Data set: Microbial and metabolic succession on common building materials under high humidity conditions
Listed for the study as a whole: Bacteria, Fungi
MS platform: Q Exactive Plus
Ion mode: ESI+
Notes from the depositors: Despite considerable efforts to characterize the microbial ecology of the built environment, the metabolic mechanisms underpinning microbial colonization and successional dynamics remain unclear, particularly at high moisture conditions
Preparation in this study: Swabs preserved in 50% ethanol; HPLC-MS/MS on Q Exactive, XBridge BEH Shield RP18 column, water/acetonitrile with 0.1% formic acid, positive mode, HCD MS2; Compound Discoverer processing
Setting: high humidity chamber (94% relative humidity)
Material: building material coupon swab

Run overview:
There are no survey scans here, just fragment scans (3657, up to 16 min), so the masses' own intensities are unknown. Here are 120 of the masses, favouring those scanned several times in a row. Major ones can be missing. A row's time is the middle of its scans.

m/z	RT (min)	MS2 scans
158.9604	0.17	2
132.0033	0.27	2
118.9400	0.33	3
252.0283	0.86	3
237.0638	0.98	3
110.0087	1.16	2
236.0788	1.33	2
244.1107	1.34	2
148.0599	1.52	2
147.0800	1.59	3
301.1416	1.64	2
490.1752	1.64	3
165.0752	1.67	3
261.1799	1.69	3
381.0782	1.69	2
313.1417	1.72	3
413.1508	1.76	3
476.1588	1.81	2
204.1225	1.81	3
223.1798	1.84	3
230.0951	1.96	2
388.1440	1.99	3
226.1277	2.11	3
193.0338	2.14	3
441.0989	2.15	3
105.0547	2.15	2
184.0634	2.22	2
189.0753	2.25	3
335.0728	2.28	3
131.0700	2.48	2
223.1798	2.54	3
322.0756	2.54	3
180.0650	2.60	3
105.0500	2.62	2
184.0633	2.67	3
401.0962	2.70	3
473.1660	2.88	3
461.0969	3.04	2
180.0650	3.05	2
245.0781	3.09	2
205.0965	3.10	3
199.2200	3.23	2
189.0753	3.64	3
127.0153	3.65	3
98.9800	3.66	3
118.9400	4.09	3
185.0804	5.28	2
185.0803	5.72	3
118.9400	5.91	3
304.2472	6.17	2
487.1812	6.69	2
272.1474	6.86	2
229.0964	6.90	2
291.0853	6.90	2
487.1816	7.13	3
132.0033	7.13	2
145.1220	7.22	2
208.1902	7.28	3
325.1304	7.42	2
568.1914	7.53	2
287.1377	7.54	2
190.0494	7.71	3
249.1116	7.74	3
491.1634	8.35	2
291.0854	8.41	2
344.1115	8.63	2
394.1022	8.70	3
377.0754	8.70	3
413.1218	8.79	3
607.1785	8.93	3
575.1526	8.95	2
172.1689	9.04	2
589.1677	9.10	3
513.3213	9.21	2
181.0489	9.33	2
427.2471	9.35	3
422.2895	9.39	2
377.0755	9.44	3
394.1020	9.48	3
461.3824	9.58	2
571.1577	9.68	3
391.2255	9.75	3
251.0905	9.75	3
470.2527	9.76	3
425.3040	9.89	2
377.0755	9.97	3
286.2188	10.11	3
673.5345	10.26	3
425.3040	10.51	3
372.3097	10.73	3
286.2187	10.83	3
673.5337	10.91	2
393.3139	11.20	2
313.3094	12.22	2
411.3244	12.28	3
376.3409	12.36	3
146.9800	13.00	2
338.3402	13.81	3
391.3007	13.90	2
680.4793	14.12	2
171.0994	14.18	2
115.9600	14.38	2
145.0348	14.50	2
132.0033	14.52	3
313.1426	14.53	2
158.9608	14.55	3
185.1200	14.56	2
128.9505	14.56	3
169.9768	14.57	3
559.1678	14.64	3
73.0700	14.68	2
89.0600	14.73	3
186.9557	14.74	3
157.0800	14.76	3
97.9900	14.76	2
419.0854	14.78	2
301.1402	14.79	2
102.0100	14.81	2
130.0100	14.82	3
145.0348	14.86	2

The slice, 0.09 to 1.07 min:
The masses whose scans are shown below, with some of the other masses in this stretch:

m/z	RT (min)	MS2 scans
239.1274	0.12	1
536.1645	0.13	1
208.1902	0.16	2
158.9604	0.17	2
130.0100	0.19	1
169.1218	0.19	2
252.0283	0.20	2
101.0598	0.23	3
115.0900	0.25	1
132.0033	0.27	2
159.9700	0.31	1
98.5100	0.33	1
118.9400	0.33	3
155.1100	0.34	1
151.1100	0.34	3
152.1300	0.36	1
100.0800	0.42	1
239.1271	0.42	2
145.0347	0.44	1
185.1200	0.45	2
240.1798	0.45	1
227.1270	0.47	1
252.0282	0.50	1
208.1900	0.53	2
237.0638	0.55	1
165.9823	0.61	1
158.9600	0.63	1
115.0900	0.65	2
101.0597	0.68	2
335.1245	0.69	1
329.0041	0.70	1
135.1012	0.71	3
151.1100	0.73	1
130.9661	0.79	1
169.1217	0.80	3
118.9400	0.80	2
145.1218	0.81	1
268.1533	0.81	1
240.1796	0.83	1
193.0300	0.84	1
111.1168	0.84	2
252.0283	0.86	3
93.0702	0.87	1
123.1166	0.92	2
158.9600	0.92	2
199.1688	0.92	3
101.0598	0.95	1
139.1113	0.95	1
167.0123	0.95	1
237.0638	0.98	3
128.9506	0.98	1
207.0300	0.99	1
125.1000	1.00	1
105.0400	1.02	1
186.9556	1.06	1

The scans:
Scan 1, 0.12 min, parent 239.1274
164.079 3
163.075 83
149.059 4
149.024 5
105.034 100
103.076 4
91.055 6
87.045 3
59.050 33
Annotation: Likely formula C13H18O4 ([M+H]+, ion C13H19O4+). Confidence 0.99.
Chance of each structure for C13H18O4 [M+H]+:
14% 2-[2-(2-methoxyethoxy)ethoxy]-1-phenylethanone, COCCOCCOCC(=O)c1ccccc1
9% 1-(2-hydroxypropoxy)propan-2-yl benzoate, CC(O)COCC(C)OC(=O)c1ccccc1
77% something else
Peaks:
59.050: C3H7O+
91.055: C7H7+
103.076: C5H11O2+
105.034: C7H5O+
163.075: C10H11O2+ loss of C3H8O2

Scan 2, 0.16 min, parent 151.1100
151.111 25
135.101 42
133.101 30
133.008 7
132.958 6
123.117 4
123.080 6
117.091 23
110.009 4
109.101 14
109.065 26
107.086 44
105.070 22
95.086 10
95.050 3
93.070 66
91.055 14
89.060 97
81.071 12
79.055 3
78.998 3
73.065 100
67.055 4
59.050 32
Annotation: The ion is C10H15O+. Confidence 0.92.
Peaks:
59.050: C3H7O+ loss of C7H8
67.055: C5H7+ loss of C5H8O
73.065: C4H9O+ loss of C6H6
81.071: C6H9+ loss of C4H6O
91.055: C7H7+ loss of C3H8O
93.070: C7H9+ loss of C3H6O
95.086: C7H11+ loss of C3H4O
105.070: C8H9+ loss of C2H6O
107.086: C8H11+ loss of C2H4O
109.065: C7H9O+ loss of C3H6
109.101: C8H13+ loss of C2H2O
123.080: C8H11O+ loss of C2H4
133.101: C10H13+ loss of H2O
151.111: precursor

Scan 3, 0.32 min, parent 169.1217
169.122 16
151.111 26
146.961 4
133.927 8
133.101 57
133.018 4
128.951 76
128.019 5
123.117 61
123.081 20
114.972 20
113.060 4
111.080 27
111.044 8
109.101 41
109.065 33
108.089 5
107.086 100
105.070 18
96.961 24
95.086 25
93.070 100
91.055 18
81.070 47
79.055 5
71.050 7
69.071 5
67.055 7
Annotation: Likely formula C10H16O2 ([M+H]+, ion C10H17O2+). Confidence 0.96.
Peaks:
67.055: C5H7+
69.071: C5H9+
71.050: C4H7O+ loss of C6H10O
79.055: C6H7+ loss of C4H10O2
81.070: C6H9+ loss of C4H8O2
91.055: C7H7+
93.070: C7H9+ loss of C3H8O2
95.086: C7H11+ loss of C3H6O2
105.070: C8H9+
107.086: C8H11+ loss of C2H6O2
109.065: C7H9O+ loss of C3H8O
109.101: C8H13+ loss of C2H4O2
111.044: C6H7O2+ loss of C4H10
111.080: C7H11O+ loss of C3H6O
113.060: C6H9O2+ loss of C4H8
123.081: C8H11O+ loss of C2H6O
123.117: C9H15+ loss of CH2O2
133.101: C10H13+ loss of 2 H2O
151.111: C10H15O+ loss of H2O
169.122: precursor

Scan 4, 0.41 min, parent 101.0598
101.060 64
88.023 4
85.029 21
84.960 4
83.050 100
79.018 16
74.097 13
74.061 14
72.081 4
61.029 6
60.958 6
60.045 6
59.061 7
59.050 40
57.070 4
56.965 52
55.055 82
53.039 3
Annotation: The ion is C5H9O2+. Possibly formed in the source. Confidence 1.00.
Peaks:
55.055: C4H7+ loss of CH2O2
59.050: C3H7O+ loss of C2H2O
61.029: C2H5O2+ loss of C3H4
83.050: C5H7O+ loss of H2O
85.029: C4H5O2+ loss of CH4
101.060: precursor

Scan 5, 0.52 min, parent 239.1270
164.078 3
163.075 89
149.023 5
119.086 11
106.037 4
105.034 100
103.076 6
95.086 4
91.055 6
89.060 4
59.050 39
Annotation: Likely formula C13H18O4 ([M+H]+, ion C13H19O4+). Confidence 0.99.
Chance of each structure for C13H18O4 [M+H]+:
14% 2-[2-(2-methoxyethoxy)ethoxy]-1-phenylethanone, COCCOCCOCC(=O)c1ccccc1
9% 1-(2-hydroxypropoxy)propan-2-yl benzoate, CC(O)COCC(C)OC(=O)c1ccccc1
77% something else
Peaks:
59.050: C3H7O+
91.055: C7H7+
103.076: C5H11O2+
105.034: C7H5O+
119.086: C9H11+
163.075: C10H11O2+ loss of C3H8O2

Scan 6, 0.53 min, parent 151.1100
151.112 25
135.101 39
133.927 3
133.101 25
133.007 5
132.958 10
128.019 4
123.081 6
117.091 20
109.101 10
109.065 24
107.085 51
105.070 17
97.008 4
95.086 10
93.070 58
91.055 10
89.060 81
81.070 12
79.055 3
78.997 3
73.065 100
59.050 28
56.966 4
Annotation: The ion is C10H15O+. Confidence 0.92.
Peaks:
59.050: C3H7O+ loss of C7H8
73.065: C4H9O+ loss of C6H6
81.070: C6H9+ loss of C4H6O
91.055: C7H7+ loss of C3H8O
93.070: C7H9+ loss of C3H6O
95.086: C7H11+ loss of C3H4O
105.070: C8H9+ loss of C2H6O
107.085: C8H11+ loss of C2H4O
109.065: C7H9O+ loss of C3H6
109.101: C8H13+ loss of C2H2O
123.081: C8H11O+ loss of C2H4
133.101: C10H13+ loss of H2O
151.112: precursor

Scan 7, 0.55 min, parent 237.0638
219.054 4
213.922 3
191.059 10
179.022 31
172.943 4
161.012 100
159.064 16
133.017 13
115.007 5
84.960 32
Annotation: Reads as calcium adduct ion (CaC7H17O6+). Confidence 0.95.

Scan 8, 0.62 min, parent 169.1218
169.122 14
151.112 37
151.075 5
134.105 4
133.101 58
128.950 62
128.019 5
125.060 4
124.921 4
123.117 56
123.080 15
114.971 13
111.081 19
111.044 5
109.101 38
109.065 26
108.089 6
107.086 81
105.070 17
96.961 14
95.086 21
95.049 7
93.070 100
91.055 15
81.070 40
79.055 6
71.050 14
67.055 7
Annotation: Likely formula C10H16O2 ([M+H]+, ion C10H17O2+). Confidence 0.96.
Peaks:
67.055: C5H7+
71.050: C4H7O+ loss of C6H10O
79.055: C6H7+ loss of C4H10O2
81.070: C6H9+ loss of C4H8O2
91.055: C7H7+
93.070: C7H9+ loss of C3H8O2
95.049: C6H7O+ loss of C4H10O
95.086: C7H11+ loss of C3H6O2
105.070: C8H9+
107.086: C8H11+ loss of C2H6O2
109.065: C7H9O+ loss of C3H8O
109.101: C8H13+ loss of C2H4O2
111.044: C6H7O2+ loss of C4H10
111.081: C7H11O+ loss of C3H6O
123.080: C8H11O+ loss of C2H6O
123.117: C9H15+ loss of CH2O2
133.101: C10H13+ loss of 2 H2O
151.112: C10H15O+ loss of H2O
169.122: precursor

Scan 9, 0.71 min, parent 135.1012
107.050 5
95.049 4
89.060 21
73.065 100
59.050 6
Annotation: The ion is C6H15O3+. Confidence 1.00. Class: Organooxygen compounds.
Peaks:
59.050: C3H7O+ loss of C3H8O2
73.065: C4H9O+ loss of C2H6O2
89.060: C4H9O2+ loss of C2H6O

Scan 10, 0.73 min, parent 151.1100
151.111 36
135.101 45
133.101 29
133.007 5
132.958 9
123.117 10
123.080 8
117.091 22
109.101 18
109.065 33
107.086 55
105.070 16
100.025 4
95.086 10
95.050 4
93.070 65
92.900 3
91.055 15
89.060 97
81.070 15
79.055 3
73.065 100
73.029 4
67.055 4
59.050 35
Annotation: The ion is C10H15O+. Confidence 0.92.
Peaks:
59.050: C3H7O+ loss of C7H8
73.065: C4H9O+ loss of C6H6
81.070: C6H9+ loss of C4H6O
91.055: C7H7+ loss of C3H8O
93.070: C7H9+ loss of C3H6O
95.050: C6H7O+ loss of C4H8
95.086: C7H11+ loss of C3H4O
105.070: C8H9+ loss of C2H6O
107.086: C8H11+ loss of C2H4O
109.065: C7H9O+ loss of C3H6
109.101: C8H13+ loss of C2H2O
123.080: C8H11O+ loss of C2H4
123.117: C9H15+ loss of CO
133.101: C10H13+ loss of H2O
151.111: precursor

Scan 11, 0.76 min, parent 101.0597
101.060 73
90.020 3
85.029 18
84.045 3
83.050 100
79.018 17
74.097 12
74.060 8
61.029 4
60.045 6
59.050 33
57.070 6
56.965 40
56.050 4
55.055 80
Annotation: The ion is C5H9O2+. Possibly formed in the source. Confidence 1.00.
Peaks:
55.055: C4H7+ loss of CH2O2
57.070: C4H9+ loss of CO2
59.050: C3H7O+ loss of C2H2O
83.050: C5H7O+ loss of H2O
85.029: C4H5O2+ loss of CH4
101.060: precursor

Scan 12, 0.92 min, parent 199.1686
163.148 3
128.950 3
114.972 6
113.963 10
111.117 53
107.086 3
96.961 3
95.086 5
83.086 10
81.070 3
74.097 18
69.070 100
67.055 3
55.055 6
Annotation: The ion is C12H23O2+. Confidence 1.00.
Peaks:
55.055: C4H7+
69.070: C5H9+
83.086: C6H11+
95.086: C7H11+
111.117: C8H15+ loss of C4H8O2

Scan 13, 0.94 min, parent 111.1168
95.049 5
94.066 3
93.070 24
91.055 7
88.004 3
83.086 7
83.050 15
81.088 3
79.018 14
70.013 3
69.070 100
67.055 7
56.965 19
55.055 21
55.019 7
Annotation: The ion is C8H15+. Confidence 1.00.
Peaks:
55.055: C4H7+ loss of C4H8
67.055: C5H7+ loss of C3H8
69.070: C5H9+ loss of C3H6
83.086: C6H11+ loss of C2H4

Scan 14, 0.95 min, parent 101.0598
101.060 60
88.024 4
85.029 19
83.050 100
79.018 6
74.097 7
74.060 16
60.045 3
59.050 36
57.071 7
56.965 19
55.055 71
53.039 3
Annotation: The ion is C5H9O2+. Confidence 1.00.
Peaks:
55.055: C4H7+ loss of CH2O2
57.071: C4H9+ loss of CO2
59.050: C3H7O+ loss of C2H2O
83.050: C5H7O+ loss of H2O
85.029: C4H5O2+ loss of CH4
101.060: precursor

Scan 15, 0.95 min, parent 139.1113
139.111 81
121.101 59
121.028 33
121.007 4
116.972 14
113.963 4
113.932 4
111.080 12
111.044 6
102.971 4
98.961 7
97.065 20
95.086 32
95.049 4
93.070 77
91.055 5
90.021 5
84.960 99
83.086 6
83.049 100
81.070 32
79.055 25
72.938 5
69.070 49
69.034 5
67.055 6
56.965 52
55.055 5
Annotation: The ion is C9H15O+. Confidence 1.00.
Chance of each structure for C9H14O [M+H]+:
8% Trans,cis-2,6-Nonadienal, CCC=CCCC=CC=O
5% 7-methyloct-6-en-1-yn-3-ol, C#CC(O)CCC=C(C)C
5% CC(C)C1C=CC(=O)CC1
82% something else
Peaks:
55.055: C4H7+ loss of C5H8O
67.055: C5H7+ loss of C4H8O
69.034: C4H5O+ loss of C5H10
69.070: C5H9+ loss of C4H6O
79.055: C6H7+ loss of C3H8O
81.070: C6H9+ loss of C3H6O
83.049: C5H7O+ loss of C4H8
83.086: C6H11+ loss of C3H4O
91.055: C7H7+
93.070: C7H9+ loss of C2H6O
95.049: C6H7O+ loss of C3H8
95.086: C7H11+ loss of C2H4O
97.065: C6H9O+ loss of C3H6
111.080: C7H11O+ loss of C2H4
121.101: C9H13+ loss of H2O
139.111: precursor

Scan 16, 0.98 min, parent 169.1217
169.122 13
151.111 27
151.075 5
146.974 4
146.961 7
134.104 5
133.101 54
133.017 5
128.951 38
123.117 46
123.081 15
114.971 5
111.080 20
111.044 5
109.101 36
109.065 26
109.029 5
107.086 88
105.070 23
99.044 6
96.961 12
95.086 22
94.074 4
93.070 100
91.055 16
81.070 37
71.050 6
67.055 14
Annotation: Likely formula C10H16O2 ([M+H]+, ion C10H17O2+). Confidence 0.94.
Peaks:
67.055: C5H7+
71.050: C4H7O+ loss of C6H10O
81.070: C6H9+ loss of C4H8O2
91.055: C7H7+
93.070: C7H9+ loss of C3H8O2
95.086: C7H11+ loss of C3H6O2
99.044: C5H7O2+ loss of C5H10
105.070: C8H9+
107.086: C8H11+ loss of C2H6O2
109.065: C7H9O+ loss of C3H8O
109.101: C8H13+ loss of C2H4O2
111.044: C6H7O2+ loss of C4H10
111.080: C7H11O+ loss of C3H6O
123.081: C8H11O+ loss of C2H6O
123.117: C9H15+ loss of CH2O2
133.101: C10H13+ loss of 2 H2O
151.111: C10H15O+ loss of H2O
169.122: precursor

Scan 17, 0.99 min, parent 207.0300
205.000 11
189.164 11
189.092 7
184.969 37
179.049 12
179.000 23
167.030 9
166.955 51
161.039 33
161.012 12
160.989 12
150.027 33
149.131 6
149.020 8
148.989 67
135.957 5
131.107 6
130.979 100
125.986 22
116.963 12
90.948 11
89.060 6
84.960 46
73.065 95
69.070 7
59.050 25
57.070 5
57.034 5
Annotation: Reads as iron adduct ion (FeC6H15O4+). Confidence 0.92.

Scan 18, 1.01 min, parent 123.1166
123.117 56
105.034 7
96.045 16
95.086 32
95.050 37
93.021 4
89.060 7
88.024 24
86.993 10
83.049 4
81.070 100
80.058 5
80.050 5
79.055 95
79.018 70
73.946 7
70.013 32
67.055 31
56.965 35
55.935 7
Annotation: The ion is C9H15+. Possibly formed in the source. Confidence 0.93.
Peaks:
67.055: C5H7+ loss of C4H8
79.055: C6H7+ loss of C3H8
81.070: C6H9+ loss of C3H6
95.086: C7H11+ loss of C2H4
123.117: precursor

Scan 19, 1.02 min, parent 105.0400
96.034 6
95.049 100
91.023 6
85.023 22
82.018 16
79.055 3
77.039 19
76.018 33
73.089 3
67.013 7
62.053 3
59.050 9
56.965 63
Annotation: Not annotated.

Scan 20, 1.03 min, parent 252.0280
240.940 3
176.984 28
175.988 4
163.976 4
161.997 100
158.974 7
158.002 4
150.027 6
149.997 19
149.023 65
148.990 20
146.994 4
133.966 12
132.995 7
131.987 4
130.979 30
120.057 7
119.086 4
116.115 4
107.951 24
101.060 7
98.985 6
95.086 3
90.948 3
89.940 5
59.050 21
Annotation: Small ions: 101.060 C5H9O2+, 59.050 C3H7O+.

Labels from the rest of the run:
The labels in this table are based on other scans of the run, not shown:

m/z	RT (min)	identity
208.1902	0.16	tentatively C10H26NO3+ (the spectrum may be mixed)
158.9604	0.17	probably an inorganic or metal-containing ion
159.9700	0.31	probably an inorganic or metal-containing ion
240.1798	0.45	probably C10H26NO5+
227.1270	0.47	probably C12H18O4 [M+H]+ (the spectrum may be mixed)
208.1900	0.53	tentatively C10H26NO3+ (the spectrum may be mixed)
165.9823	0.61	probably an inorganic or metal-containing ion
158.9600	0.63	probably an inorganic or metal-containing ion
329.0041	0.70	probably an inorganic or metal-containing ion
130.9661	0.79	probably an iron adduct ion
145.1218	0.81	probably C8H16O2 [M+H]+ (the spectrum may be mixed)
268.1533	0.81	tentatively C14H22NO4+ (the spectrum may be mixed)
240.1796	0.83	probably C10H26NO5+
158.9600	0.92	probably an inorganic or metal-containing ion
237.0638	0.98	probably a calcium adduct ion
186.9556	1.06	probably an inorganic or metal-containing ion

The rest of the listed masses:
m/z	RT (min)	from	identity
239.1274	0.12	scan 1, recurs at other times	probably C13H18O4 [M+H]+ (perhaps background, or a peak's tail)
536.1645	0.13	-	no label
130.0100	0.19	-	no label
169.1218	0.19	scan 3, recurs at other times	probably C10H16O2 [M+H]+ (perhaps background, or a peak's tail)
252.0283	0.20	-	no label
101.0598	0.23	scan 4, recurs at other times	C5H9O2+ (perhaps background, or a peak's tail)
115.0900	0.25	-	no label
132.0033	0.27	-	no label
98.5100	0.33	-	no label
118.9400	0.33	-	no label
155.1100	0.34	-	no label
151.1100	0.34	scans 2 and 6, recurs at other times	C10H15O+ (perhaps background, or a peak's tail)
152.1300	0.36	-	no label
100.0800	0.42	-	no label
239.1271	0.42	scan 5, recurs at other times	probably C13H18O4 [M+H]+ (perhaps background, or a peak's tail)
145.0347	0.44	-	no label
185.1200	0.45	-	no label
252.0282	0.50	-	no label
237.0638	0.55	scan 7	probably a calcium adduct ion
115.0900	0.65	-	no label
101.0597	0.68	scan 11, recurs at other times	C5H9O2+ (perhaps background, or a peak's tail)
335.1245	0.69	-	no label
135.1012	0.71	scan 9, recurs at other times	C6H15O3+ (perhaps background, or a peak's tail)
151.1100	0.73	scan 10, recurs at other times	C10H15O+ (perhaps background, or a peak's tail)
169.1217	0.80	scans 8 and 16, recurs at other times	probably C10H16O2 [M+H]+ (perhaps background, or a peak's tail)
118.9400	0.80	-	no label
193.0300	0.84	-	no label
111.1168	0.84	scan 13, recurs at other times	C8H15+ (perhaps background, or a peak's tail)
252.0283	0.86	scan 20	no label
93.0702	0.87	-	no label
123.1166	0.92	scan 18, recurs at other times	probably C9H15+ (perhaps background, or a peak's tail)
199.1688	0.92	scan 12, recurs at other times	C12H23O2+ (perhaps background, or a peak's tail)
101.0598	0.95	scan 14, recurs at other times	C5H9O2+ (perhaps background, or a peak's tail)
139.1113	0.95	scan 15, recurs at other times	C9H15O+ (perhaps background, or a peak's tail)
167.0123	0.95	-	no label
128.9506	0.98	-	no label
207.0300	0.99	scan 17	probably an iron adduct ion
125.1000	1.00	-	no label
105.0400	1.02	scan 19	no label